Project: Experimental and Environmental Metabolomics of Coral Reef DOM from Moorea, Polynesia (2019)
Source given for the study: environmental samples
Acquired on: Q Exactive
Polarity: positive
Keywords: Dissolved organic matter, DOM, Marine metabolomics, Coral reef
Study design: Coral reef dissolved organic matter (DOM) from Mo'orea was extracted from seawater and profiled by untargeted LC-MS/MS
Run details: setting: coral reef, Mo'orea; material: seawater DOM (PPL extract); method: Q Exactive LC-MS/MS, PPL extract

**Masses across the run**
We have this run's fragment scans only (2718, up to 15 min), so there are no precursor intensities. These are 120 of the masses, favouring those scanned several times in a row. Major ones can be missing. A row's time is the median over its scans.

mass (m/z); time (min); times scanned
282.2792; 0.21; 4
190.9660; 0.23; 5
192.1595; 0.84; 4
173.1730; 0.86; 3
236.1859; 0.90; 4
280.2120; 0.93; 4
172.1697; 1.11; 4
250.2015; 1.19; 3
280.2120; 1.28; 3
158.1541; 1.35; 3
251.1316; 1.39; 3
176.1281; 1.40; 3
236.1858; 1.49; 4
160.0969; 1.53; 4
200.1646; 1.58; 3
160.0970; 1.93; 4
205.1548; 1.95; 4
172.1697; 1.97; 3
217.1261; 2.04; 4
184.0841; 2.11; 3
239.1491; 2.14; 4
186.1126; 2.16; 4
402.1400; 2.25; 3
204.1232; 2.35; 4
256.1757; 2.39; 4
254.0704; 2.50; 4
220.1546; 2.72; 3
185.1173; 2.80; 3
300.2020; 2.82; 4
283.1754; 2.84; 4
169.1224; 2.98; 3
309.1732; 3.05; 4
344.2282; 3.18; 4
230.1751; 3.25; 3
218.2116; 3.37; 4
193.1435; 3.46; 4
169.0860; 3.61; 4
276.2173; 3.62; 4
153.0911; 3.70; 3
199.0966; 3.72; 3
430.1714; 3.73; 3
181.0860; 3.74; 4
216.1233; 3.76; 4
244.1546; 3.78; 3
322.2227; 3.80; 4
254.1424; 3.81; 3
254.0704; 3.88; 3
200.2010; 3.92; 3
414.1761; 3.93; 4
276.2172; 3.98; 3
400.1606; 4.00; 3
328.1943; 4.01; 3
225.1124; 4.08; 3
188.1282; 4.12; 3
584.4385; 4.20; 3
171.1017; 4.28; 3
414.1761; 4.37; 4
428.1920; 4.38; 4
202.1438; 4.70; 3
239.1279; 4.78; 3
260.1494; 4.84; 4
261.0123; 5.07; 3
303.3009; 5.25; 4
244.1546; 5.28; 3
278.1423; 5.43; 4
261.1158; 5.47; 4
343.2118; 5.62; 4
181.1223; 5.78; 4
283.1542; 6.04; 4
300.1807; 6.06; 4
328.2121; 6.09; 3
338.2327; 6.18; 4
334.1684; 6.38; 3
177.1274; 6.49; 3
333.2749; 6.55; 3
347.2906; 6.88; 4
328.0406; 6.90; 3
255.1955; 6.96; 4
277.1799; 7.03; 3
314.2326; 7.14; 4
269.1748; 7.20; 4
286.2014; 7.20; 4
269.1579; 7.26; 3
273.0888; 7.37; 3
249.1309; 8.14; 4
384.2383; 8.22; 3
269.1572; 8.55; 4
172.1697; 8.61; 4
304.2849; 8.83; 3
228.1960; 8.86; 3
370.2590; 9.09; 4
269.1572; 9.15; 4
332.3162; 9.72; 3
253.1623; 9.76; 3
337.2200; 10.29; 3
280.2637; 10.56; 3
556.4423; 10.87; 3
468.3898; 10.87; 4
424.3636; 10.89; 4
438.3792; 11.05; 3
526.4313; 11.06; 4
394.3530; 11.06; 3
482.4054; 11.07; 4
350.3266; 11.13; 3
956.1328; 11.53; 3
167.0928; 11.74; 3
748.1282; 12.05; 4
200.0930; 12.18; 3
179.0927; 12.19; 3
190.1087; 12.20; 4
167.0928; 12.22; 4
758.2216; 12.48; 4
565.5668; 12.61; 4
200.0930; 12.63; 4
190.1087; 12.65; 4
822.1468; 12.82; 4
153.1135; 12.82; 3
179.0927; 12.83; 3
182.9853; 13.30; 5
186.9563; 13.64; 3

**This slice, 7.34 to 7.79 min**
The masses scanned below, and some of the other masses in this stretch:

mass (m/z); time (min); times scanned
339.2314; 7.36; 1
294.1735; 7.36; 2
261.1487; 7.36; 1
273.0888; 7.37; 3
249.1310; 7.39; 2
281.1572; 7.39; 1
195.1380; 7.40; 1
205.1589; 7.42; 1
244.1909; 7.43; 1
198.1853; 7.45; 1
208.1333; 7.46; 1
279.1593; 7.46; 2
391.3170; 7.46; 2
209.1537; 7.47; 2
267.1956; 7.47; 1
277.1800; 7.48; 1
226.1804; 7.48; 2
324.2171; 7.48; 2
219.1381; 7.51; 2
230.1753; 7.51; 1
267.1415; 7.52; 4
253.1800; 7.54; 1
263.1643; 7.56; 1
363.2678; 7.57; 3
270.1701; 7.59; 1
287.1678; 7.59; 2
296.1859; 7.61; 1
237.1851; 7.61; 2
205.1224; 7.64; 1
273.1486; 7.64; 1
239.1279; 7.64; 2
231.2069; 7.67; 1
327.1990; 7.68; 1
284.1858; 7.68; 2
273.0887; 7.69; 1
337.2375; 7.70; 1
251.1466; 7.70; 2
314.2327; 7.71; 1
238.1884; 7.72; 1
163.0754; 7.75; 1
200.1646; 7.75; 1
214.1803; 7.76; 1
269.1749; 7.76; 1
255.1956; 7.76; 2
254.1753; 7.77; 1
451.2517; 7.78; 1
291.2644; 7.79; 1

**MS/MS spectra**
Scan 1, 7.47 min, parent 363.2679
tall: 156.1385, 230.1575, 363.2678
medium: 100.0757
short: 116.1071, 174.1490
By mass alone: 156.1385 C9H18NO+, 100.0757 C5H10NO+. Tentative formulas, best first: C18H39N2O3S+ 0.11. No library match.

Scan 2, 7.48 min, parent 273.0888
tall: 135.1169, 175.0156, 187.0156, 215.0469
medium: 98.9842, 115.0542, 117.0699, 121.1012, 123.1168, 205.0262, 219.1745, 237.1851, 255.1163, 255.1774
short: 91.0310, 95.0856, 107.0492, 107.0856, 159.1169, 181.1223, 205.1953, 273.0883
Tentative composition C12H18O5P+. A better scan would help confirm this. Estimated probability 0.76.
Peaks:
- m/z 95.0856 C7H11+
- m/z 98.9842 H4O4P+
- m/z 107.0492 C7H7O+
- m/z 107.0856 C8H11+
- m/z 115.0542 C9H7+
- m/z 117.0699 C9H9+
- m/z 123.1168 C9H15+
- m/z 135.1169 C10H15+
- m/z 175.0156 C6H8O4P+ (loss of C6H10O)
- m/z 181.1223 C11H17O2+ (loss of CHO3P)
- m/z 187.0156 C7H8O4P+ (loss of C5H10O)
- m/z 205.0262 C7H10O5P+ (loss of C5H8)
- m/z 215.0469 C9H12O4P+ (loss of C3H6O)
- m/z 273.0883 C12H18O5P+ precursor

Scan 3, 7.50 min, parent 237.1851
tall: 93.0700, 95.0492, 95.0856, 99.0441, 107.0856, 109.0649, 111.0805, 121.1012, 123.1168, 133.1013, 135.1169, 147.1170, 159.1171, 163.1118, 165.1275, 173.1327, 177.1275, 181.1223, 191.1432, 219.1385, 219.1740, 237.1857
Likely formula C15H24O2 ([M+H]+, ion C15H25O2+). Estimated probability 0.85.
Peaks:
- m/z 93.0700 C7H9+
- m/z 95.0492 C6H7O+
- m/z 95.0856 C7H11+
- m/z 99.0441 C5H7O2+
- m/z 107.0856 C8H11+
- m/z 109.0649 C7H9O+
- m/z 111.0805 C7H11O+
- m/z 123.1168 C9H15+
- m/z 133.1013 C10H13+
- m/z 135.1169 C10H15+
- m/z 147.1170 C11H15+ (loss of C4H10O2)
- m/z 159.1171 C12H15+
- m/z 163.1118 C11H15O+ (loss of C4H10O)
- m/z 165.1275 C11H17O+ (loss of C4H8O)
- m/z 173.1327 C13H17+
- m/z 177.1275 C12H17O+ (loss of C3H8O)
- m/z 181.1223 C11H17O2+ (loss of C4H8)
- m/z 191.1432 C13H19O+ (loss of C2H6O)
- m/z 219.1740 C15H23O+ (loss of H2O)
- m/z 237.1857 C15H25O2+ precursor

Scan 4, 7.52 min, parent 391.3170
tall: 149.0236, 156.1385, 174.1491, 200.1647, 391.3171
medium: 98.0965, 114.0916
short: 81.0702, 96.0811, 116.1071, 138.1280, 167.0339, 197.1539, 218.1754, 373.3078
Likely formula C20H42N2O5 ([M+H]+, ion C20H43N2O5+). Estimated probability 0.73.
Peaks:
- m/z 98.0965 C6H12N+
- m/z 114.0916 C6H12NO+
- m/z 116.1071 C6H14NO+
- m/z 156.1385 C9H18NO+
- m/z 174.1491 C9H20NO2+
- m/z 200.1647 C11H22NO2+
- m/z 391.3171 C20H43N2O5+ precursor

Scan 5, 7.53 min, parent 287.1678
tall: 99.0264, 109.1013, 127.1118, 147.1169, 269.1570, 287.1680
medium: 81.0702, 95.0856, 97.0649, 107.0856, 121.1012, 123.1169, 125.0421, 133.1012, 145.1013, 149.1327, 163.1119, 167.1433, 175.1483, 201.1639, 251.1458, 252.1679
Tentative composition C15H27O3S+. A better scan would help confirm this. Estimated probability 0.84.
Peaks:
- m/z 81.0702 C6H9+
- m/z 95.0856 C7H11+
- m/z 97.0649 C6H9O+
- m/z 99.0264 C5H7S+
- m/z 107.0856 C8H11+
- m/z 109.1013 C8H13+
- m/z 123.1169 C9H15+
- m/z 125.0421 C7H9S+
- m/z 127.1118 C8H15O+
- m/z 133.1012 C10H13+
- m/z 145.1013 C11H13+
- m/z 147.1169 C11H15+
- m/z 149.1327 C11H17+
- m/z 163.1119 C11H15O+
- m/z 167.1433 C11H19O+
- m/z 175.1483 C13H19+
- m/z 201.1639 C15H21+
- m/z 251.1458 C15H23OS+ (loss of 2 H2O)
- m/z 269.1570 C15H25O2S+ (loss of H2O)
- m/z 287.1680 C15H27O3S+ precursor

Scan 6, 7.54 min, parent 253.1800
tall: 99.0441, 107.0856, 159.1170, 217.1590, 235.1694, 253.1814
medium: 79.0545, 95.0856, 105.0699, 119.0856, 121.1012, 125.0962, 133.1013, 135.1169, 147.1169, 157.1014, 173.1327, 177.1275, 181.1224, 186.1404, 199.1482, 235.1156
The ion is C15H25O3+. Estimated probability 1.00.
Peaks:
- m/z 79.0545 C6H7+
- m/z 95.0856 C7H11+
- m/z 99.0441 C5H7O2+
- m/z 105.0699 C8H9+
- m/z 107.0856 C8H11+
- m/z 119.0856 C9H11+
- m/z 125.0962 C8H13O+
- m/z 133.1013 C10H13+
- m/z 135.1169 C10H15+
- m/z 147.1169 C11H15+
- m/z 157.1014 C12H13+
- m/z 159.1170 C12H15+
- m/z 173.1327 C13H17+
- m/z 177.1275 C12H17O+ (loss of C3H8O2)
- m/z 181.1224 C11H17O2+ (loss of C4H8O)
- m/z 186.1404 C14H18+•
- m/z 199.1482 C15H19+ (loss of 3 H2O)
- m/z 217.1590 C15H21O+ (loss of 2 H2O)
- m/z 235.1694 C15H23O2+ (loss of H2O)
- m/z 253.1814 C15H25O3+ precursor

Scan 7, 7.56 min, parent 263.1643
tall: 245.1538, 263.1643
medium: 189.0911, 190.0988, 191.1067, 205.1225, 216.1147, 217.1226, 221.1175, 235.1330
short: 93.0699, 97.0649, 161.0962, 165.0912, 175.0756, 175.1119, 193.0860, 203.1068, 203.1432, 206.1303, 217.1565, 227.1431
The ion is C16H23O3+. Estimated probability 1.00.
Peaks:
- m/z 93.0699 C7H9+
- m/z 97.0649 C6H9O+
- m/z 161.0962 C11H13O+
- m/z 165.0912 C10H13O2+ (loss of C6H10O)
- m/z 175.0756 C11H11O2+ (loss of C5H12O)
- m/z 175.1119 C12H15O+ (loss of C4H8O2)
- m/z 189.0911 C12H13O2+ (loss of C4H10O)
- m/z 190.0988 C12H14O2+•
- m/z 191.1067 C12H15O2+ (loss of C4H8O)
- m/z 193.0860 C11H13O3+ (loss of C5H10)
- m/z 203.1068 C13H15O2+ (loss of C3H8O)
- m/z 203.1432 C14H19O+ (loss of C2H4O2)
- m/z 205.1225 C13H17O2+ (loss of C3H6O)
- m/z 206.1303 C13H18O2+•
- m/z 216.1147 C14H16O2+•
- m/z 217.1226 C14H17O2+ (loss of C2H6O)
- m/z 221.1175 C13H17O3+ (loss of C3H6)
- m/z 227.1431 C16H19O+ (loss of 2 H2O)
- m/z 235.1330 C14H19O3+ (loss of C2H4)
- m/z 245.1538 C16H21O2+ (loss of H2O)
- m/z 263.1643 C16H23O3+ precursor

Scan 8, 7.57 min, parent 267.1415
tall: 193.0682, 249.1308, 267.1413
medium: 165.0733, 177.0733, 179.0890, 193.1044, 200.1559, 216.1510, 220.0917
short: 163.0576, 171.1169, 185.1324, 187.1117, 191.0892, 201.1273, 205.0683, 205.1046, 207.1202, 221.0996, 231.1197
The ion is C15H23O2S+. Estimated probability 0.91.
Peaks:
- m/z 165.0733 C10H13S+
- m/z 171.1169 C13H15+
- m/z 177.0733 C11H13S+ (loss of C4H10O2)
- m/z 179.0890 C11H15S+ (loss of C4H8O2)
- m/z 191.0892 C12H15S+ (loss of C3H8O2)
- m/z 193.0682 C11H13OS+ (loss of C4H10O)
- m/z 193.1044 C12H17S+ (loss of C3H6O2)
- m/z 200.1559 C15H20+•
- m/z 216.1510 C15H20O+•
- m/z 221.0996 C13H17OS+ (loss of C2H6O)
- m/z 249.1308 C15H21OS+ (loss of H2O)
- m/z 267.1413 C15H23O2S+ precursor

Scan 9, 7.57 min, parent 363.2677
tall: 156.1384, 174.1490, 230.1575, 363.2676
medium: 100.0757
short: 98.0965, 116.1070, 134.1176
By mass alone: 174.1490 C9H20NO2+, 156.1384 C9H18NO+, 100.0757 C5H10NO+. Tentative formulas, best first: C18H39N2O3S+ 0.11. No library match.

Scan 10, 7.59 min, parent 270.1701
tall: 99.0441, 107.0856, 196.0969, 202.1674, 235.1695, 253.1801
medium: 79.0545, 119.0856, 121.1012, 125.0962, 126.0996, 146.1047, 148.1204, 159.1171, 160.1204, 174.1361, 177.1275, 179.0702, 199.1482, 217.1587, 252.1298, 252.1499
The ion is C14H24NO4+. Estimated probability 0.95.
Peaks:
- m/z 79.0545 C6H7+
- m/z 99.0441 C5H7O2+
- m/z 107.0856 C8H11+
- m/z 119.0856 C9H11+
- m/z 125.0962 C8H13O+
- m/z 159.1171 C12H15+
- m/z 177.1275 C12H17O+ (loss of C2H7NO3)
- m/z 196.0969 C10H14NO3+ (loss of C4H10O)

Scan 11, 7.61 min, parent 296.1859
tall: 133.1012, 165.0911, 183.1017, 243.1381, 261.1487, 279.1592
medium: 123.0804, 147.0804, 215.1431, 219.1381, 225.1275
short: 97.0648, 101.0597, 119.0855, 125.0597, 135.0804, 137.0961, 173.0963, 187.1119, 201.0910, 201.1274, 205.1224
Likely formula C16H22O4 ([M+NH4]+, ion C16H26NO4+). Estimated probability 0.99.
Peaks:
- m/z 101.0597 C5H9O2+
- m/z 125.0597 C7H9O2+
- m/z 133.1012 C10H13+
- m/z 147.0804 C10H11O+
- m/z 165.0911 C10H13O2+
- m/z 183.1017 C10H15O3+
- m/z 201.0910 C13H13O2+
- m/z 201.1274 C14H17O+
- m/z 215.1431 C15H19O+
- m/z 219.1381 C14H19O2+ (loss of C2H7NO2)
- m/z 225.1275 C16H17O+
- m/z 243.1381 C16H19O2+ (loss of 2 H2O + NH3)
- m/z 261.1487 C16H21O3+ (loss of H2O + NH3)
- m/z 279.1592 C16H23O4+ (loss of NH3)

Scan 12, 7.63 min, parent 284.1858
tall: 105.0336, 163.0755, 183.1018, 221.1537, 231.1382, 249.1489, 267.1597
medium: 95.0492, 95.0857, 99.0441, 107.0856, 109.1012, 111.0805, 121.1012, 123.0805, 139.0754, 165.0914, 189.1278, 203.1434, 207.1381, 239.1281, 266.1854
Likely formula C15H22O4 ([M+NH4]+, ion C15H26NO4+). Estimated probability 0.97.
Peaks:
- m/z 95.0492 C6H7O+
- m/z 95.0857 C7H11+
- m/z 99.0441 C5H7O2+
- m/z 105.0336 C7H5O+
- m/z 107.0856 C8H11+
- m/z 109.1012 C8H13+
- m/z 111.0805 C7H11O+
- m/z 139.0754 C8H11O2+
- m/z 165.0914 C10H13O2+
- m/z 183.1018 C10H15O3+
- m/z 189.1278 C13H17O+
- m/z 203.1434 C14H19O+
- m/z 207.1381 C13H19O2+ (loss of C2H7NO2)
- m/z 221.1537 C14H21O2+ (loss of CH5NO2)
- m/z 231.1382 C15H19O2+ (loss of 2 H2O + NH3)
- m/z 239.1281 C13H19O4+ (loss of C2H7N)
- m/z 249.1489 C15H21O3+ (loss of H2O + NH3)
- m/z 267.1597 C15H23O4+ (loss of NH3)

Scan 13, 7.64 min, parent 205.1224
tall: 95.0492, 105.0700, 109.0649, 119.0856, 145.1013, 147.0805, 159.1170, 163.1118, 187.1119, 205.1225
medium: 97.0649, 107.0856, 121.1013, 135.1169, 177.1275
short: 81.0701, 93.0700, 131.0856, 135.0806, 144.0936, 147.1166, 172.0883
The ion is C13H17O2+. Estimated probability 1.00.
Peaks:
- m/z 81.0701 C6H9+
- m/z 95.0492 C6H7O+
- m/z 97.0649 C6H9O+
- m/z 105.0700 C8H9+
- m/z 107.0856 C8H11+ (loss of C5H6O2)
- m/z 109.0649 C7H9O+ (loss of C6H8O)
- m/z 119.0856 C9H11+ (loss of C4H6O2)
- m/z 135.0806 C9H11O+ (loss of C4H6O)
- m/z 135.1169 C10H15+ (loss of C3H2O2)
- m/z 145.1013 C11H13+ (loss of C2H4O2)
- m/z 147.0805 C10H11O+ (loss of C3H6O)
- m/z 159.1170 C12H15+ (loss of CH2O2)
- m/z 163.1118 C11H15O+ (loss of C2H2O)
- m/z 177.1275 C12H17O+ (loss of CO)
- m/z 187.1119 C13H15O+ (loss of H2O)
- m/z 205.1225 C13H17O2+ precursor

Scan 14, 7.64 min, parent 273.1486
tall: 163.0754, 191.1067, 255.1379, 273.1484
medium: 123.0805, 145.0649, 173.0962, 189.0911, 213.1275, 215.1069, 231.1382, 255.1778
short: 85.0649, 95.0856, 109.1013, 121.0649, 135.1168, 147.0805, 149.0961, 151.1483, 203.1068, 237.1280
The ion is C17H21O3+. Estimated probability 1.00.
Peaks:
- m/z 145.0649 C10H9O+
- m/z 147.0805 C10H11O+
- m/z 149.0961 C10H13O+
- m/z 163.0754 C10H11O2+
- m/z 173.0962 C12H13O+
- m/z 189.0911 C12H13O2+ (loss of C5H8O)
- m/z 191.1067 C12H15O2+ (loss of C5H6O)
- m/z 213.1275 C15H17O+ (loss of C2H4O2)
- m/z 215.1069 C14H15O2+ (loss of C3H6O)
- m/z 231.1382 C15H19O2+ (loss of C2H2O)
- m/z 255.1379 C17H19O2+ (loss of H2O)
- m/z 273.1484 C17H21O3+ precursor

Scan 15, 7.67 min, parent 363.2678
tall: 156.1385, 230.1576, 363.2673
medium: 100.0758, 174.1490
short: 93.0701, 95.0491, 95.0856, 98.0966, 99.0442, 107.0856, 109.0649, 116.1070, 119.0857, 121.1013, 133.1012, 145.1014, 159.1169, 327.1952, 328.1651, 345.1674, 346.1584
By mass alone: 174.1490 C9H20NO2+, 156.1385 C9H18NO+, 100.0758 C5H10NO+. No confident formula. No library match.

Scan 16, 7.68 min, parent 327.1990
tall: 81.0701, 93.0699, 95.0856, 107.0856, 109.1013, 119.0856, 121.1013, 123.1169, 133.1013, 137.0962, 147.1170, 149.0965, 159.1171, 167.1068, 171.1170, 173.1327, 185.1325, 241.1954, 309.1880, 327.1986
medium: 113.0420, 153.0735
Tentative composition C18H31O3S+. Estimated probability 0.72.
Peaks:
- m/z 81.0701 C6H9+
- m/z 93.0699 C7H9+
- m/z 95.0856 C7H11+
- m/z 107.0856 C8H11+
- m/z 109.1013 C8H13+
- m/z 113.0420 C6H9S+
- m/z 119.0856 C9H11+
- m/z 123.1169 C9H15+
- m/z 133.1013 C10H13+
- m/z 137.0962 C9H13O+
- m/z 147.1170 C11H15+
- m/z 149.0965 C10H13O+
- m/z 153.0735 C9H13S+
- m/z 159.1171 C12H15+
- m/z 167.1068 C10H15O2+
- m/z 171.1170 C13H15+
- m/z 173.1327 C13H17+
- m/z 241.1954 C18H25+
- m/z 309.1880 C18H29O2S+ (loss of H2O)
- m/z 327.1986 C18H31O3S+ precursor

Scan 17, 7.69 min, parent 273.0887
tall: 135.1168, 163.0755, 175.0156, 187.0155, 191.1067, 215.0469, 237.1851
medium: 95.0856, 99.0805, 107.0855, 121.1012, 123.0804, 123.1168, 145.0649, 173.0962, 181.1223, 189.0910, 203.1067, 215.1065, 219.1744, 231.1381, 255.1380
Tentative composition C12H18O5P+. A better scan would help confirm this. Estimated probability 0.76.
Peaks:
- m/z 95.0856 C7H11+
- m/z 99.0805 C6H11O+
- m/z 107.0855 C8H11+
- m/z 123.1168 C9H15+
- m/z 135.1168 C10H15+
- m/z 145.0649 C10H9O+
- m/z 163.0755 C10H11O2+
- m/z 173.0962 C12H13O+
- m/z 175.0156 C6H8O4P+ (loss of C6H10O)
- m/z 181.1223 C11H17O2+ (loss of CHO3P)
- m/z 187.0155 C7H8O4P+ (loss of C5H10O)
- m/z 189.0910 C12H13O2+
- m/z 191.1067 C12H15O2+ (loss of H3O3P)
- m/z 215.0469 C9H12O4P+ (loss of C3H6O)

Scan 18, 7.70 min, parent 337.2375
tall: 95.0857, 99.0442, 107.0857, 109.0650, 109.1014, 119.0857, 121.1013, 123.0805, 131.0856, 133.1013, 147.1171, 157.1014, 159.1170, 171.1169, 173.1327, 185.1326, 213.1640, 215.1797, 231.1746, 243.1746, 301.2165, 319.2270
The ion is C20H33O4+. Estimated probability 1.00.
Peaks:
- m/z 95.0857 C7H11+
- m/z 99.0442 C5H7O2+
- m/z 107.0857 C8H11+
- m/z 109.0650 C7H9O+
- m/z 109.1014 C8H13+
- m/z 119.0857 C9H11+
- m/z 131.0856 C10H11+
- m/z 133.1013 C10H13+
- m/z 147.1171 C11H15+
- m/z 157.1014 C12H13+
- m/z 159.1170 C12H15+
- m/z 171.1169 C13H15+
- m/z 173.1327 C13H17+
- m/z 185.1326 C14H17+
- m/z 215.1797 C16H23+
- m/z 231.1746 C16H23O+
- m/z 243.1746 C17H23O+
- m/z 301.2165 C20H29O2+ (loss of 2 H2O)
- m/z 319.2270 C20H31O3+ (loss of H2O)

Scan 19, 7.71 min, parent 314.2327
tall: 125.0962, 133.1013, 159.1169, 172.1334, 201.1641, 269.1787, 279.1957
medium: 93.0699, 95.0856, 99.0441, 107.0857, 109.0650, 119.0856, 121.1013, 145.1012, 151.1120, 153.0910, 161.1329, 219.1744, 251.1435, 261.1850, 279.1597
The ion is C17H32NO4+. Estimated probability 0.98.
Peaks:
- m/z 93.0699 C7H9+
- m/z 95.0856 C7H11+
- m/z 99.0441 C5H7O2+
- m/z 107.0857 C8H11+
- m/z 109.0650 C7H9O+
- m/z 119.0856 C9H11+
- m/z 125.0962 C8H13O+
- m/z 133.1013 C10H13+
- m/z 145.1012 C11H13+
- m/z 151.1120 C10H15O+
- m/z 153.0910 C9H13O2+
- m/z 159.1169 C12H15+
- m/z 161.1329 C12H17+
- m/z 172.1334 C9H18NO2+
- m/z 201.1641 C15H21+
- m/z 219.1744 C15H23O+
- m/z 261.1850 C17H25O2+ (loss of 2 H2O + NH3)
- m/z 279.1957 C17H27O3+ (loss of H2O + NH3)

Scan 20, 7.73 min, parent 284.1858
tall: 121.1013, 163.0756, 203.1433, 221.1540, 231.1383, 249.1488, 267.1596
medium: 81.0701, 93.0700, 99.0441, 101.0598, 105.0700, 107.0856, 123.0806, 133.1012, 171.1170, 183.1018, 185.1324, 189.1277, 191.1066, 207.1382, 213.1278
Likely formula C15H22O4 ([M+NH4]+, ion C15H26NO4+). Estimated probability 0.99.
Peaks:
- m/z 81.0701 C6H9+
- m/z 93.0700 C7H9+
- m/z 99.0441 C5H7O2+
- m/z 101.0598 C5H9O2+
- m/z 105.0700 C8H9+
- m/z 107.0856 C8H11+
- m/z 133.1012 C10H13+
- m/z 171.1170 C13H15+
- m/z 183.1018 C10H15O3+
- m/z 185.1324 C14H17+
- m/z 189.1277 C13H17O+
- m/z 191.1066 C12H15O2+
- m/z 203.1433 C14H19O+
- m/z 207.1382 C13H19O2+ (loss of C2H7NO2)
- m/z 213.1278 C15H17O+
- m/z 221.1540 C14H21O2+ (loss of CH5NO2)
- m/z 231.1383 C15H19O2+ (loss of 2 H2O + NH3)
- m/z 249.1488 C15H21O3+ (loss of H2O + NH3)
- m/z 267.1596 C15H23O4+ (loss of NH3)

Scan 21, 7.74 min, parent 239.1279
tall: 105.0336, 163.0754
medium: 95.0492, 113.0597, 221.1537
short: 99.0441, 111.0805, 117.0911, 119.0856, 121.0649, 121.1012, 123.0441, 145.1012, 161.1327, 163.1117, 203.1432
Likely formula C13H18O4 ([M+H]+, ion C13H19O4+). Estimated probability 0.99. Class: Benzene and substituted derivatives.
Peaks:
- m/z 95.0492 C6H7O+
- m/z 105.0336 C7H5O+
- m/z 113.0597 C6H9O2+
- m/z 163.0754 C10H11O2+ (loss of C3H8O2)

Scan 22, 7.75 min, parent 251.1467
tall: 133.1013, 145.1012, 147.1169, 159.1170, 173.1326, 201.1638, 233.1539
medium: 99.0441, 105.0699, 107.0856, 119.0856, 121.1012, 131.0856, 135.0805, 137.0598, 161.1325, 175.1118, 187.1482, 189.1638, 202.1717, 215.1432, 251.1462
Tentative composition C15H23OS+. This ion alone may not settle the call. Estimated probability 0.84.
Peaks:
- m/z 105.0699 C8H9+
- m/z 107.0856 C8H11+
- m/z 119.0856 C9H11+
- m/z 131.0856 C10H11+
- m/z 133.1013 C10H13+
- m/z 135.0805 C9H11O+
- m/z 145.1012 C11H13+
- m/z 147.1169 C11H15+
- m/z 159.1170 C12H15+ (loss of C3H8OS)
- m/z 161.1325 C12H17+ (loss of C3H6OS)
- m/z 173.1326 C13H17+ (loss of C2H6OS)
- m/z 175.1118 C12H15O+ (loss of C3H8S)
- m/z 187.1482 C14H19+ (loss of CH4OS)
- m/z 189.1638 C14H21+ (loss of CH2OS)
- m/z 201.1638 C15H21+ (loss of H2OS)
- m/z 202.1717 C15H22+•
- m/z 215.1432 C15H19O+
- m/z 251.1462 C15H23OS+ precursor

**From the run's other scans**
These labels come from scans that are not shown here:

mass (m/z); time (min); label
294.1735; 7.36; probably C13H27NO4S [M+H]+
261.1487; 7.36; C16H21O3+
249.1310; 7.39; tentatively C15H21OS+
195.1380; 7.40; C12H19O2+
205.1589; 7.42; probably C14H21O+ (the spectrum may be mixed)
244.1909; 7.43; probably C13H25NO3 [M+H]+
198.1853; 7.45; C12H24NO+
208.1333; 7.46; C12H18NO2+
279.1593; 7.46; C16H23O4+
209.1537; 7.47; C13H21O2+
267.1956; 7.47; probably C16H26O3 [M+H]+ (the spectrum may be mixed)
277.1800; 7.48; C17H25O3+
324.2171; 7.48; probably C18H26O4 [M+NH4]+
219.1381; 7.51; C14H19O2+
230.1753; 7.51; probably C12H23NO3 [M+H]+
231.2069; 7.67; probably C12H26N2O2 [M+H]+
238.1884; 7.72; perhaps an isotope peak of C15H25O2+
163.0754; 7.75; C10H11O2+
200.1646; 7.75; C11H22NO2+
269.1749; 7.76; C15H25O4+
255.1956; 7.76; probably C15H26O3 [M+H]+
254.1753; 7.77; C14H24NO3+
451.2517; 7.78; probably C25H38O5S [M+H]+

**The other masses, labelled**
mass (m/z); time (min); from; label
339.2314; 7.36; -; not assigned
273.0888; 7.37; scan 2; tentatively C12H18O5P+
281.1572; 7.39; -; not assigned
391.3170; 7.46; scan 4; probably C20H42N2O5 [M+H]+
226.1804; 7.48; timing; probably [M+H-H2O]+ of the molecule that gives 244.1909 (C13H25NO3)
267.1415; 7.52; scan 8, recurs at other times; C15H23O2S+ (perhaps background, or a peak's tail)
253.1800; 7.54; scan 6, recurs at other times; C15H25O3+ (perhaps background, or a peak's tail)
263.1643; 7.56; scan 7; C16H23O3+
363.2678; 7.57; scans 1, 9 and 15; not assigned
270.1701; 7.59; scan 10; C14H24NO4+
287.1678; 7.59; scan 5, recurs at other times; tentatively C15H27O3S+ (perhaps background, or a peak's tail)
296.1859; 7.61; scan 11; probably C16H22O4 [M+NH4]+
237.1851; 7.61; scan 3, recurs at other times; probably C15H24O2 [M+H]+ (perhaps background, or a peak's tail)
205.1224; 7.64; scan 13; C13H17O2+
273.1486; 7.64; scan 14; C17H21O3+
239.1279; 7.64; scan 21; probably C13H18O4 [M+H]+
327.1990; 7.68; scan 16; tentatively C18H31O3S+
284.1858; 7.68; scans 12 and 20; probably C15H22O4 [M+NH4]+
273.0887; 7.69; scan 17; tentatively C12H18O5P+
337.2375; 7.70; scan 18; C20H33O4+
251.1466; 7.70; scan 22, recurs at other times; tentatively C15H23OS+ (perhaps background, or a peak's tail)
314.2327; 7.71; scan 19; C17H32NO4+
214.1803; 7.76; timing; probably [M+H-NH3]+ of the molecule that gives 231.2069 (C12H26N2O2)
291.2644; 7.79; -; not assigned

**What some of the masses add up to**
- At 7.43 min, 2 masses probably come from one molecule, C13H25NO3: 244.1909 [M+H]+ and 226.1804 [M+H-H2O]+.
- At 7.67 min, 2 masses probably come from one molecule, C12H26N2O2: 231.2069 [M+H]+ and 214.1803 [M+H-NH3]+.